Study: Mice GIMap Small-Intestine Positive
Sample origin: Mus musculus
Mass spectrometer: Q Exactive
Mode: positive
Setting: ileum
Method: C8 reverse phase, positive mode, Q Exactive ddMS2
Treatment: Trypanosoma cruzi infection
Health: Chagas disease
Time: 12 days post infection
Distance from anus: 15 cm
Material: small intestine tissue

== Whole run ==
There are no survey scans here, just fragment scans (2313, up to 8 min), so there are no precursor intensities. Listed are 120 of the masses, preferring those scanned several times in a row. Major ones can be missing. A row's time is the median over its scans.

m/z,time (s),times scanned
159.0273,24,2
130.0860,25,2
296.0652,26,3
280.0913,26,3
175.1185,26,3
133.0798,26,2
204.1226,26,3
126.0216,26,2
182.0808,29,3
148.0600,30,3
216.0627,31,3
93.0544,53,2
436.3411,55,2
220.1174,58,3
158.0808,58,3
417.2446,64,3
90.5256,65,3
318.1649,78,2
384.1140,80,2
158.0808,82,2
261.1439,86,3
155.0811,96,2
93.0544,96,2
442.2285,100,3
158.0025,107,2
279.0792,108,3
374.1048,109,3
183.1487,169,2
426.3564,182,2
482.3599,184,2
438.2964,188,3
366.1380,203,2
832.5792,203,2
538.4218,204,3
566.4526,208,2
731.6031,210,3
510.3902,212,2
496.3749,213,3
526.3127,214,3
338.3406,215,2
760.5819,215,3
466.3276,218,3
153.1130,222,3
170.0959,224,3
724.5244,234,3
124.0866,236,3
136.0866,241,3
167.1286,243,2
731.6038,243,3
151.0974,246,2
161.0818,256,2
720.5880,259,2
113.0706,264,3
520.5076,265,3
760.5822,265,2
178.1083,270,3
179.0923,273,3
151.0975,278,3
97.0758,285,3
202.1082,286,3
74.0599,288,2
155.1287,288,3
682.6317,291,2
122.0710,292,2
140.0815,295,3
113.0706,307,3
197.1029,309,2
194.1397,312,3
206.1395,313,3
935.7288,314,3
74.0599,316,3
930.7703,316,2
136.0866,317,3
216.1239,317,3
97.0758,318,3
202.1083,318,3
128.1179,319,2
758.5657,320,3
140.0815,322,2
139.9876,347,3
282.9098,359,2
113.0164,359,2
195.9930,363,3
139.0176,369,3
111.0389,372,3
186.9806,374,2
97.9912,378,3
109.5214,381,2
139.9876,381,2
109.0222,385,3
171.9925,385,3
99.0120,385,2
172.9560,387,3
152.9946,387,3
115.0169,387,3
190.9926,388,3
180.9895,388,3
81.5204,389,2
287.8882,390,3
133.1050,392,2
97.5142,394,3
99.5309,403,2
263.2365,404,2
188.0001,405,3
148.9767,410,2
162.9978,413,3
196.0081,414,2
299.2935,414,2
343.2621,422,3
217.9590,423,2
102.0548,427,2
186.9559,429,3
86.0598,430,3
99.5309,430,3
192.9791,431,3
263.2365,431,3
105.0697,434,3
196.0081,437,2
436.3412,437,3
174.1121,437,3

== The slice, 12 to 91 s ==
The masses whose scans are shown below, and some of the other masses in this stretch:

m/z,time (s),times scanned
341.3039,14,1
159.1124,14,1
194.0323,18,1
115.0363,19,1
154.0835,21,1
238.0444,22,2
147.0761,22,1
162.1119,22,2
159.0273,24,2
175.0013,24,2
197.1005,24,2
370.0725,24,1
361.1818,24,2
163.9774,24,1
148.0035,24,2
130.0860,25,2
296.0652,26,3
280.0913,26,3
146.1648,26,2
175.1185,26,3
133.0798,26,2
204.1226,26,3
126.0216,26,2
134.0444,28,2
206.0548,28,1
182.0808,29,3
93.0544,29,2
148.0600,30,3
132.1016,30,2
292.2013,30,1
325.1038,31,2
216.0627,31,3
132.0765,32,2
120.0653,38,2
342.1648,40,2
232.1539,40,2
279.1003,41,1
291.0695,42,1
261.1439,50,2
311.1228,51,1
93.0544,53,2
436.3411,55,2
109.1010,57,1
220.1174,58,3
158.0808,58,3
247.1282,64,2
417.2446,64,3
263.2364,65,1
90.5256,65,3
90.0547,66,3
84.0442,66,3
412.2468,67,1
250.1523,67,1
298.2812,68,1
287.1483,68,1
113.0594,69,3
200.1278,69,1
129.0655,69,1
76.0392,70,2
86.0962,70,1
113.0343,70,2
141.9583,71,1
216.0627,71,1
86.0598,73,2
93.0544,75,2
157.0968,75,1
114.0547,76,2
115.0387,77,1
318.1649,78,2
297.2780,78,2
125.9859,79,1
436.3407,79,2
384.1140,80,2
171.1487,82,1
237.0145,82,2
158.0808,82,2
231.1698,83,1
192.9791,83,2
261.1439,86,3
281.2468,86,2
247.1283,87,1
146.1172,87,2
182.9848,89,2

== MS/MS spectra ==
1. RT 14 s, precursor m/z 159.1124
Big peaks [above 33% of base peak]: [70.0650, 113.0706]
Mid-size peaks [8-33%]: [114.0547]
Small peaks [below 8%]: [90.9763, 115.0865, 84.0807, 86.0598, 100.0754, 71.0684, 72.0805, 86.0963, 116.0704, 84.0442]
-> Ion formula C7H15N2O2+; adduct and structure open.

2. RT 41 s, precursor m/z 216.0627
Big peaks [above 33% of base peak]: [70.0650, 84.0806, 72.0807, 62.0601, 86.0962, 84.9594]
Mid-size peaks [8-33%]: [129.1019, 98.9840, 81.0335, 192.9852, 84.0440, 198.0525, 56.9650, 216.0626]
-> Peaks explained: 98.9840 H4O4P+, 86.0962 C5H12N+, 84.0806 C5H10N+, 72.0807 C4H10N+, 70.0650 C4H8N+, 62.0601 C2H8NO+. Ion formula C5H15NO6P+; adduct and structure open.

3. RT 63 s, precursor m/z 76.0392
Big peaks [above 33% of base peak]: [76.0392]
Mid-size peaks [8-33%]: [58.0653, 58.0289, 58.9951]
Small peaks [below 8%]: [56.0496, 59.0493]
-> Likely formula C2H5NO2 ([M+H]+, ion C2H6NO2+).

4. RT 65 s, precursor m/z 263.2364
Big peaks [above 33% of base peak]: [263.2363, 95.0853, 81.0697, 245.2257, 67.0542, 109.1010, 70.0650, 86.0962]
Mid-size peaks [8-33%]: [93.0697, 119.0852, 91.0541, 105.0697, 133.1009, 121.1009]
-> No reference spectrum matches. Formula: undetermined. Precursor loses H2O to 245.2257. Fragments with one fitting formula: 109.1010 C8H13+, 95.0853 C7H11+, 93.0697 C7H9+, 81.0697 C6H9+, 67.0542 C5H7+.

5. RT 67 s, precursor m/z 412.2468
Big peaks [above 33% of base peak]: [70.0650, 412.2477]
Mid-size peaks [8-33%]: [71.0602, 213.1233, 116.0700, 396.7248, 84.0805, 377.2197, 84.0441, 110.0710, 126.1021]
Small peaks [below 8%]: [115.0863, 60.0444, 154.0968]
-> Ion formula probably C25H34NO4+. This spectrum alone may not be enough to confirm it.

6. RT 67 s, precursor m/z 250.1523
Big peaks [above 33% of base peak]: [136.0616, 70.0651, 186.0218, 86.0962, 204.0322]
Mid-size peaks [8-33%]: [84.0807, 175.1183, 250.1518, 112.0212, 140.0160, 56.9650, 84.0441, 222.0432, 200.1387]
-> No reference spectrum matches. Formula: undetermined. Fragments with one fitting formula: 86.0962 C5H12N+, 84.0807 C5H10N+, 84.0441 C4H6NO+, 70.0651 C4H8N+. Often a marker: 86.0962 (leucine or isoleucine immonium), 84.0807 (lysine or pipecolate immonium), 84.0441 (glutamate or glutamine fragment); isomers are possible.

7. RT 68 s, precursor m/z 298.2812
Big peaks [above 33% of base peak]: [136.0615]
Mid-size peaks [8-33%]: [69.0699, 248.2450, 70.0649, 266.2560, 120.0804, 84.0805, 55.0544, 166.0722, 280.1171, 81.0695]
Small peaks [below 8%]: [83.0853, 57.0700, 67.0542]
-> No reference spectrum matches. Formula: undetermined. Precursor loses CH4O to 266.2560. Fragments with one fitting formula: 84.0805 C5H10N+, 81.0695 C6H9+, 70.0649 C4H8N+, 69.0699 C5H9+, 55.0544 C4H7+.

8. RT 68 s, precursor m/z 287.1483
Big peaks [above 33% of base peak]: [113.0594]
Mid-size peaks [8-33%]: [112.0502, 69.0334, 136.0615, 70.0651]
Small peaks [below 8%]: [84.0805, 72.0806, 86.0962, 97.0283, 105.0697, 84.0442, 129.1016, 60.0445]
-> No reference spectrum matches. Ranked ion formulas (unconfirmed): C15H19N4O2+, score 0.20. Fragments with one fitting formula: 136.0615 C5H6N5+, 113.0594 C6H9O2+, 112.0502 C4H6N3O+, 70.0651 C4H8N+, 69.0334 C4H5O+.

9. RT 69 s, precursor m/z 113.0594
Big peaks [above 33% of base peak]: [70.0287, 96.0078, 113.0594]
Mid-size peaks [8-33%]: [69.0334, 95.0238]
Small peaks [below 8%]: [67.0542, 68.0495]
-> Ion formula probably C6H9O2+. Possibly formed in the source.

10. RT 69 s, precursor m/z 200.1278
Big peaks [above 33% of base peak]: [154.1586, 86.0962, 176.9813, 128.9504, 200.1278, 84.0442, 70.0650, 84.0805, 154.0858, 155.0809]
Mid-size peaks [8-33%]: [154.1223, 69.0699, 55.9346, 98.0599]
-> Ion formula C10H18NO3+; adduct and structure open. A better scan would help confirm this.

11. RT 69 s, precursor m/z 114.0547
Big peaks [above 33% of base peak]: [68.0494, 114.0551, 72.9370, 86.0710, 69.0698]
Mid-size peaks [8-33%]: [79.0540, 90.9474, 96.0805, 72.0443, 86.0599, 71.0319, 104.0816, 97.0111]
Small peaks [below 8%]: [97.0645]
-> Likely formula C5H7NO2 ([M+H]+, ion C5H8NO2+).

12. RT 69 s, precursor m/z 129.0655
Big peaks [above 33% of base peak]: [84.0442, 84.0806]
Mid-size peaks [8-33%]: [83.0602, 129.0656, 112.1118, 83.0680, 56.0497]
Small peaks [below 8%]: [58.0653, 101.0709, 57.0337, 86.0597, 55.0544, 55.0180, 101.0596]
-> Assigned product ions: 101.0709 C4H9N2O+, 84.0442 C4H6NO+, 83.0602 C4H7N2+, 58.0653 C3H8N+, 57.0337 C3H5O+, 56.0497 C3H6N+. [M+H-H2O]+ of C5H10N2O3; probably Glutamine, NC(=O)CCC(N)C(=O)O or a near isomer.
Chance of each structure for C5H10N2O3 [M+H-H2O]+: Glutamine, NC(=O)CCC(N)C(=O)O: 48% | other: 52%

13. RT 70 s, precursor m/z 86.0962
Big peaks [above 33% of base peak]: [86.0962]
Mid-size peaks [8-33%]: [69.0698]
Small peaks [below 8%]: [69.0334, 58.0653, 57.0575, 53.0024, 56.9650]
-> Assigned product ions: 69.0698 C5H9+, 58.0653 C3H8N+. Likely formula C5H11N ([M+H]+, ion C5H12N+).
Chance of each structure for C5H11N [M+H]+: pentan-2-imine, CCCC(C)=N: 5% | Piperidine, C1CCNCC1: 5% | other: 90%

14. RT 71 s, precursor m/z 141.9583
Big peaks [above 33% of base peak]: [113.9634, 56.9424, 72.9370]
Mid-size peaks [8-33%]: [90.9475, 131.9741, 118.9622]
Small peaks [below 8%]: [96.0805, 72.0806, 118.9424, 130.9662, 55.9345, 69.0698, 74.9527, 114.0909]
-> Reads as inorganic or metal-containing ion.

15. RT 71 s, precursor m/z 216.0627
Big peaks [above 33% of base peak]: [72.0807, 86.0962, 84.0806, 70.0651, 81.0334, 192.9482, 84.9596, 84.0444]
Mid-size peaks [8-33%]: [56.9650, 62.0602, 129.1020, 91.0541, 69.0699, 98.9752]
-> Ion formula probably C10H11NNaO3+. This ion alone may not settle the call.

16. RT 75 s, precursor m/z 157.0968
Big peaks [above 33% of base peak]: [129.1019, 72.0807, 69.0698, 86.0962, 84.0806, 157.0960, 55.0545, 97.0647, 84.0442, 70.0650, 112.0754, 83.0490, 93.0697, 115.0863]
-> Likely formula C7H12N2O2 ([M+H]+, ion C7H13N2O2+).

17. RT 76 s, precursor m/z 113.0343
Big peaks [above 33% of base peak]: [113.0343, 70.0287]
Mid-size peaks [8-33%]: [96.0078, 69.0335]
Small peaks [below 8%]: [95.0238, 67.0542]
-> Assigned product ions: 96.0078 C4H2NO2+, 95.0238 C4H3N2O+, 70.0287 C3H4NO+. Tentatively Uracil, O=c1cc[nH]c(=O)[nH]1 or a related isomer (C4H4N2O2, [M+H]+).
Chance of each structure for C4H4N2O2 [M+H]+: Uracil, O=c1cc[nH]c(=O)[nH]1: 40% | other: 60%

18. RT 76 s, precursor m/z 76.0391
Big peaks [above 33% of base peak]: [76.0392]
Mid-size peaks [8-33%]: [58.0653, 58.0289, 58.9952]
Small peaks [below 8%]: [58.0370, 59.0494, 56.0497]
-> Likely formula C2H5NO2 ([M+H]+, ion C2H6NO2+).

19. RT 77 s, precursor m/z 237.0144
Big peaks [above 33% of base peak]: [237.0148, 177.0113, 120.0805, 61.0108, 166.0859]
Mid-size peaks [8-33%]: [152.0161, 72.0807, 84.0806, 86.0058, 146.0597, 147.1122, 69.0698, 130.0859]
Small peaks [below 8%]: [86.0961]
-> [M+H]+ of C10H8N2OS2; best candidate, uncertain: 2-(4,5-dihydro-1,3-thiazol-2-yl)-1,3-benzothiazol-6-ol, Oc1ccc2nc(C3=NCCS3)sc2c1. Likely class: Benzothiazoles.
Chance of each structure for C10H8N2OS2 [M+H]+: 2-(4,5-dihydro-1,3-thiazol-2-yl)-1,3-benzothiazol-6-ol, Oc1ccc2nc(C3=NCCS3)sc2c1: 54% | 2-(4,5-dihydro-1,3-thiazol-2-yl)-1,2-benzothiazol-3-one, O=c1c2ccccc2sn1C1=NCCS1: 7% | 2-(4,5-dihydro-1,3-thiazol-2-yl)-1,3-benzothiazol-4-ol, Oc1cccc2sc(C3=NCCS3)nc12: 3% | other: 36%

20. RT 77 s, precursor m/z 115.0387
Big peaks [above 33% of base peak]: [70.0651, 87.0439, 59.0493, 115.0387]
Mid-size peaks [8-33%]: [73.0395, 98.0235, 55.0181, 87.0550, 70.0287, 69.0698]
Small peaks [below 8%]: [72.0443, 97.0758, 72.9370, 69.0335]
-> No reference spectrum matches. Formula: undetermined. Precursor loses CO to 87.0439, C2H4O2 to 55.0181. Fragments with one fitting formula: 87.0439 C4H7O2+, 73.0395 C2H5N2O+, 70.0287 C3H4NO+, 59.0493 C3H7O+, 55.0181 C3H3O+.

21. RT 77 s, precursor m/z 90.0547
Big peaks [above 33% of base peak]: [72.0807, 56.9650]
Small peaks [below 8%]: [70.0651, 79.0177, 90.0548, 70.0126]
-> Ion formula C3H8NO2+; adduct and structure open. Some main peaks are unassigned, so the spectrum may be mixed.

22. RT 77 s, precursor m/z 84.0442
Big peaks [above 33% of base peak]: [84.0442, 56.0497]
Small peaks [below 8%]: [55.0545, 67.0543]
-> Likely formula C4H5NO ([M+H]+, ion C4H6NO+).

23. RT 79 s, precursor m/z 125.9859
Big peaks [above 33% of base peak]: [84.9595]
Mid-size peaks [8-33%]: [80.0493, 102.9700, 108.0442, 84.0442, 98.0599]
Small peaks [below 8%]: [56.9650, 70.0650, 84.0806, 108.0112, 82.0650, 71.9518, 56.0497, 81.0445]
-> Likely calcium adduct ion: CaC3H4NO2+.

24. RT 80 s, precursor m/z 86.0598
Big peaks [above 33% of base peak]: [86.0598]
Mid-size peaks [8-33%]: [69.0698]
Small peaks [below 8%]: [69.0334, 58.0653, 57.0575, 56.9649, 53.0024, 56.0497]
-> Likely formula C4H7NO ([M+H]+, ion C4H8NO+).

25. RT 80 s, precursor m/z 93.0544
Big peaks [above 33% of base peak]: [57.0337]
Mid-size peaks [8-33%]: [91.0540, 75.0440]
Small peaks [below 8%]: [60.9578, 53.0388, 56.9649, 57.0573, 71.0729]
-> Likely Glycerol, OCC(O)CO (C3H8O3, [M+H]+).
Chance of each structure for C3H8O3 [M+H]+: Glycerol, OCC(O)CO: 79% | other: 21%

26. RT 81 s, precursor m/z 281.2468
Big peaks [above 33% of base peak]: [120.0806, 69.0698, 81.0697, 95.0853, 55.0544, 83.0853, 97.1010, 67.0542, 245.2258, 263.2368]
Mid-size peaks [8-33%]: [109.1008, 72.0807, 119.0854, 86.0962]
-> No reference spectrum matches. Formula: undetermined. Precursor loses H2O to 263.2368, 2 H2O to 245.2258. Fragments with one fitting formula: 95.0853 C7H11+, 83.0853 C6H11+, 81.0697 C6H9+, 69.0698 C5H9+, 55.0544 C4H7+.

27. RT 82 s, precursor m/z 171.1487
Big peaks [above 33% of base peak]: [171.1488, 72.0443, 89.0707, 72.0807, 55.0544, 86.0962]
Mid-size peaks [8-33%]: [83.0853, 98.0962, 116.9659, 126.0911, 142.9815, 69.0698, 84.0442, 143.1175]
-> Assigned ions: 89.0707 C3H9N2O+, 72.0443 C3H6NO+. Likely formula C9H18N2O ([M+H]+, ion C9H19N2O+).
Chance of each structure for C9H18N2O [M+H]+: 3-Cyclohexyl-1,1-dimethylurea, CN(C)C(=O)NC1CCCCC1: 15% | [(E)-hex-2-enyl] N,N-dimethylcarbamimidate, CCCC=CCOC(=N)N(C)C: 4% | other: 81%

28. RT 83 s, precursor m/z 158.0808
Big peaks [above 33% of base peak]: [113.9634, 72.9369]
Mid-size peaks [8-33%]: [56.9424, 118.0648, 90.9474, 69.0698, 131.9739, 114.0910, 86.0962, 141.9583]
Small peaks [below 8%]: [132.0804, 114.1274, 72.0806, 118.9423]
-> Ion formula C7H12NO3+; adduct and structure open. A better scan would help confirm this. Some main peaks are unassigned, so the spectrum may be mixed.

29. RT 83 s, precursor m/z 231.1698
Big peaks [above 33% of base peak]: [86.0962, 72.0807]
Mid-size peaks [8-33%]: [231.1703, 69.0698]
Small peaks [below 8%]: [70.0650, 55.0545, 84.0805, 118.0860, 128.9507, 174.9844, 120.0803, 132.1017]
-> Peaks explained: 86.0962 C5H12N+, 72.0807 C4H10N+, 70.0650 C4H8N+, 69.0698 C5H9+. Tentatively H-Ile-Val-OH, CCC(C)C(N)C(=O)NC(C(=O)O)C(C)C or a related isomer (C11H22N2O3, [M+H]+).

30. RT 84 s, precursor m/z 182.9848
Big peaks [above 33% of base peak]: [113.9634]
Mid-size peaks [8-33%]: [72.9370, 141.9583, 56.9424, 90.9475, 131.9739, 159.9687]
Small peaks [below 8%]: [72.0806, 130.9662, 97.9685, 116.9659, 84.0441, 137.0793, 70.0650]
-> Reads as inorganic or metal-containing ion.

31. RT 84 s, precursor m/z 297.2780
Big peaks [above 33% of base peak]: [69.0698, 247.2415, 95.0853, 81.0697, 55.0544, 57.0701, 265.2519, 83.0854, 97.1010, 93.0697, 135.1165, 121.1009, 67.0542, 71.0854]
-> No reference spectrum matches. Formula: undetermined. Precursor loses CH4O to 265.2519. Fragments with one fitting formula: 95.0853 C7H11+, 81.0697 C6H9+, 69.0698 C5H9+, 57.0701 C4H9+, 55.0544 C4H7+.

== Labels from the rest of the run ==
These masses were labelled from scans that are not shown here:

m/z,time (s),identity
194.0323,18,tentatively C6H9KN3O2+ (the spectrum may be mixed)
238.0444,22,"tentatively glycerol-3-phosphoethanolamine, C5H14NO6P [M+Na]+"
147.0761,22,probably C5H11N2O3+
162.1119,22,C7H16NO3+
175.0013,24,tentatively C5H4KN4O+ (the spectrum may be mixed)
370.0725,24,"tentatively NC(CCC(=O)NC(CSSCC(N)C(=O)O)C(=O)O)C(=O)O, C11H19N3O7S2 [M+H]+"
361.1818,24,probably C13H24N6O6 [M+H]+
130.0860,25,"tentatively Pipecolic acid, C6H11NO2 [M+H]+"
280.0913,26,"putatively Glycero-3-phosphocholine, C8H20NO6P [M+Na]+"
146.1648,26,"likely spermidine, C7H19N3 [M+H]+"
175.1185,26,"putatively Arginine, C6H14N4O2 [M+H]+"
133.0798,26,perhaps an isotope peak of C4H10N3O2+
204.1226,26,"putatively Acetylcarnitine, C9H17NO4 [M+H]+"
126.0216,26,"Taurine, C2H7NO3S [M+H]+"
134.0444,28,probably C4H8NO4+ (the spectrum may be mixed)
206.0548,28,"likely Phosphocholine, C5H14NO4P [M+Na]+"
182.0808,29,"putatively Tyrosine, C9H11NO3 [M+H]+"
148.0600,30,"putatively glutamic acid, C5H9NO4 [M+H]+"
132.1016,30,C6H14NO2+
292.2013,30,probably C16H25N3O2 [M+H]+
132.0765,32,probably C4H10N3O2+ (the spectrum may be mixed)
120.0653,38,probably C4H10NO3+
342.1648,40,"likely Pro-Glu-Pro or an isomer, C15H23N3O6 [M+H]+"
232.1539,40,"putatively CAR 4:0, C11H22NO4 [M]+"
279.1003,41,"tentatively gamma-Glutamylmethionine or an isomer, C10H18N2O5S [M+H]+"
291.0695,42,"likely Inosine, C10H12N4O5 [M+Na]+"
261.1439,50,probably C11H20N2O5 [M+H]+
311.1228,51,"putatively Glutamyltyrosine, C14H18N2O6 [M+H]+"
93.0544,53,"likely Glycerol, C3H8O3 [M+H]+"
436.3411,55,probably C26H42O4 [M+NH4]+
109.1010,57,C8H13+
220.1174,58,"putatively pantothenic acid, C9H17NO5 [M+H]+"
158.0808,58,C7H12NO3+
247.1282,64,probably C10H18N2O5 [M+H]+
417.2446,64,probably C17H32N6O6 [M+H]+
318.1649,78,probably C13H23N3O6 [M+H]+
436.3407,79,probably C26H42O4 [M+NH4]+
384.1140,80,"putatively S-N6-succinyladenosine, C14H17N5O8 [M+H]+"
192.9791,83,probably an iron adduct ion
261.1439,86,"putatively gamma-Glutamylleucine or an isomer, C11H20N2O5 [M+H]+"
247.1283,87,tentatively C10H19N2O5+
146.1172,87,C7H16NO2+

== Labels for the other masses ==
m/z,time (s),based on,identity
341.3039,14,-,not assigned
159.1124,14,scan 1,C7H15N2O2+
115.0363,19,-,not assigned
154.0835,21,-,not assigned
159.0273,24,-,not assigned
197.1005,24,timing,probably [M+Na]+ of the molecule that gives 175.1185 (putatively Arginine)
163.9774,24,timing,probably [M+K]+ of the molecule that gives 126.0216 (Taurine)
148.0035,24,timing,probably [M+Na]+ of the molecule that gives 126.0216 (Taurine)
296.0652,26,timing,probably [M+K]+ of the molecule that gives 280.0913 (putatively Glycero-3-phosphocholine)
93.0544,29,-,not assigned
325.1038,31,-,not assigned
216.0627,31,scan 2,C5H15NO6P+
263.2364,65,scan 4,not assigned
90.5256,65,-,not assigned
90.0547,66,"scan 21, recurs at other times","probably C3H8NO2+ (the spectrum may be mixed) (perhaps background, or a peak's tail)"
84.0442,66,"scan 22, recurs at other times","probably C4H5NO [M+H]+ (perhaps background, or a peak's tail)"
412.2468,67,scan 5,tentatively C25H34NO4+
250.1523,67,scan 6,not assigned
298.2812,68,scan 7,not assigned
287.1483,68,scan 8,not assigned
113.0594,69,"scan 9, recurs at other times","tentatively C6H9O2+ (perhaps background, or a peak's tail)"
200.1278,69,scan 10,probably C10H18NO3+
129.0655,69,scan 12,"likely Glutamine or an isomer, C5H10N2O3 [M+H-H2O]+"
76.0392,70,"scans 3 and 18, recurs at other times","probably C2H5NO2 [M+H]+ (perhaps background, or a peak's tail)"
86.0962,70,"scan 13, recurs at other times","probably C5H11N [M+H]+ (perhaps background, or a peak's tail)"
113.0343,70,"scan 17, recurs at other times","tentatively Uracil or an isomer, C4H4N2O2 [M+H]+ (perhaps background, or a peak's tail)"
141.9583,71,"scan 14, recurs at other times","probably an inorganic or metal-containing ion (perhaps background, or a peak's tail)"
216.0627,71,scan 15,tentatively C10H11NNaO3+
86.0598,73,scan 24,probably C4H7NO [M+H]+
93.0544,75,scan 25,"likely Glycerol, C3H8O3 [M+H]+"
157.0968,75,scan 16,probably C7H12N2O2 [M+H]+
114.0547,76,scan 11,probably C5H7NO2 [M+H]+
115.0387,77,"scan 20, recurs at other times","not assigned (perhaps background, or a peak's tail)"
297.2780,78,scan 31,not assigned
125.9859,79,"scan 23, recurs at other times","probably a calcium adduct ion (perhaps background, or a peak's tail)"
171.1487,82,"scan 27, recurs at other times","probably C9H18N2O [M+H]+ (perhaps background, or a peak's tail)"
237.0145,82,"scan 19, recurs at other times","tentatively 2-(4,5-dihydro-1,3-thiazol-2-yl)-1,3-benzothiazol-6-ol, C10H8N2OS2 [M+H]+ (perhaps background, or a peak's tail)"
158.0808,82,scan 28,probably C7H12NO3+ (the spectrum may be mixed)
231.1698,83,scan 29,"tentatively H-Ile-Val-OH or an isomer, C11H22N2O3 [M+H]+"
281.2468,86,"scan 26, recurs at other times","not assigned (perhaps background, or a peak's tail)"
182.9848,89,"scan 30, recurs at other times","probably an inorganic or metal-containing ion (perhaps background, or a peak's tail)"

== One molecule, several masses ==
- At 26 s, 2 masses probably come from one molecule, putatively Glycero-3-phosphocholine (C8H20NO6P): 280.0913 [M+Na]+ and 296.0652 [M+K]+.
- At 26 s, 2 masses probably come from one molecule, putatively Arginine (C6H14N4O2): 175.1185 [M+H]+ and 197.1005 [M+Na]+.
- At 26 s, 3 masses probably come from one molecule, Taurine (C2H7NO3S): 126.0216 [M+H]+, 148.0035 [M+Na]+ and 163.9774 [M+K]+.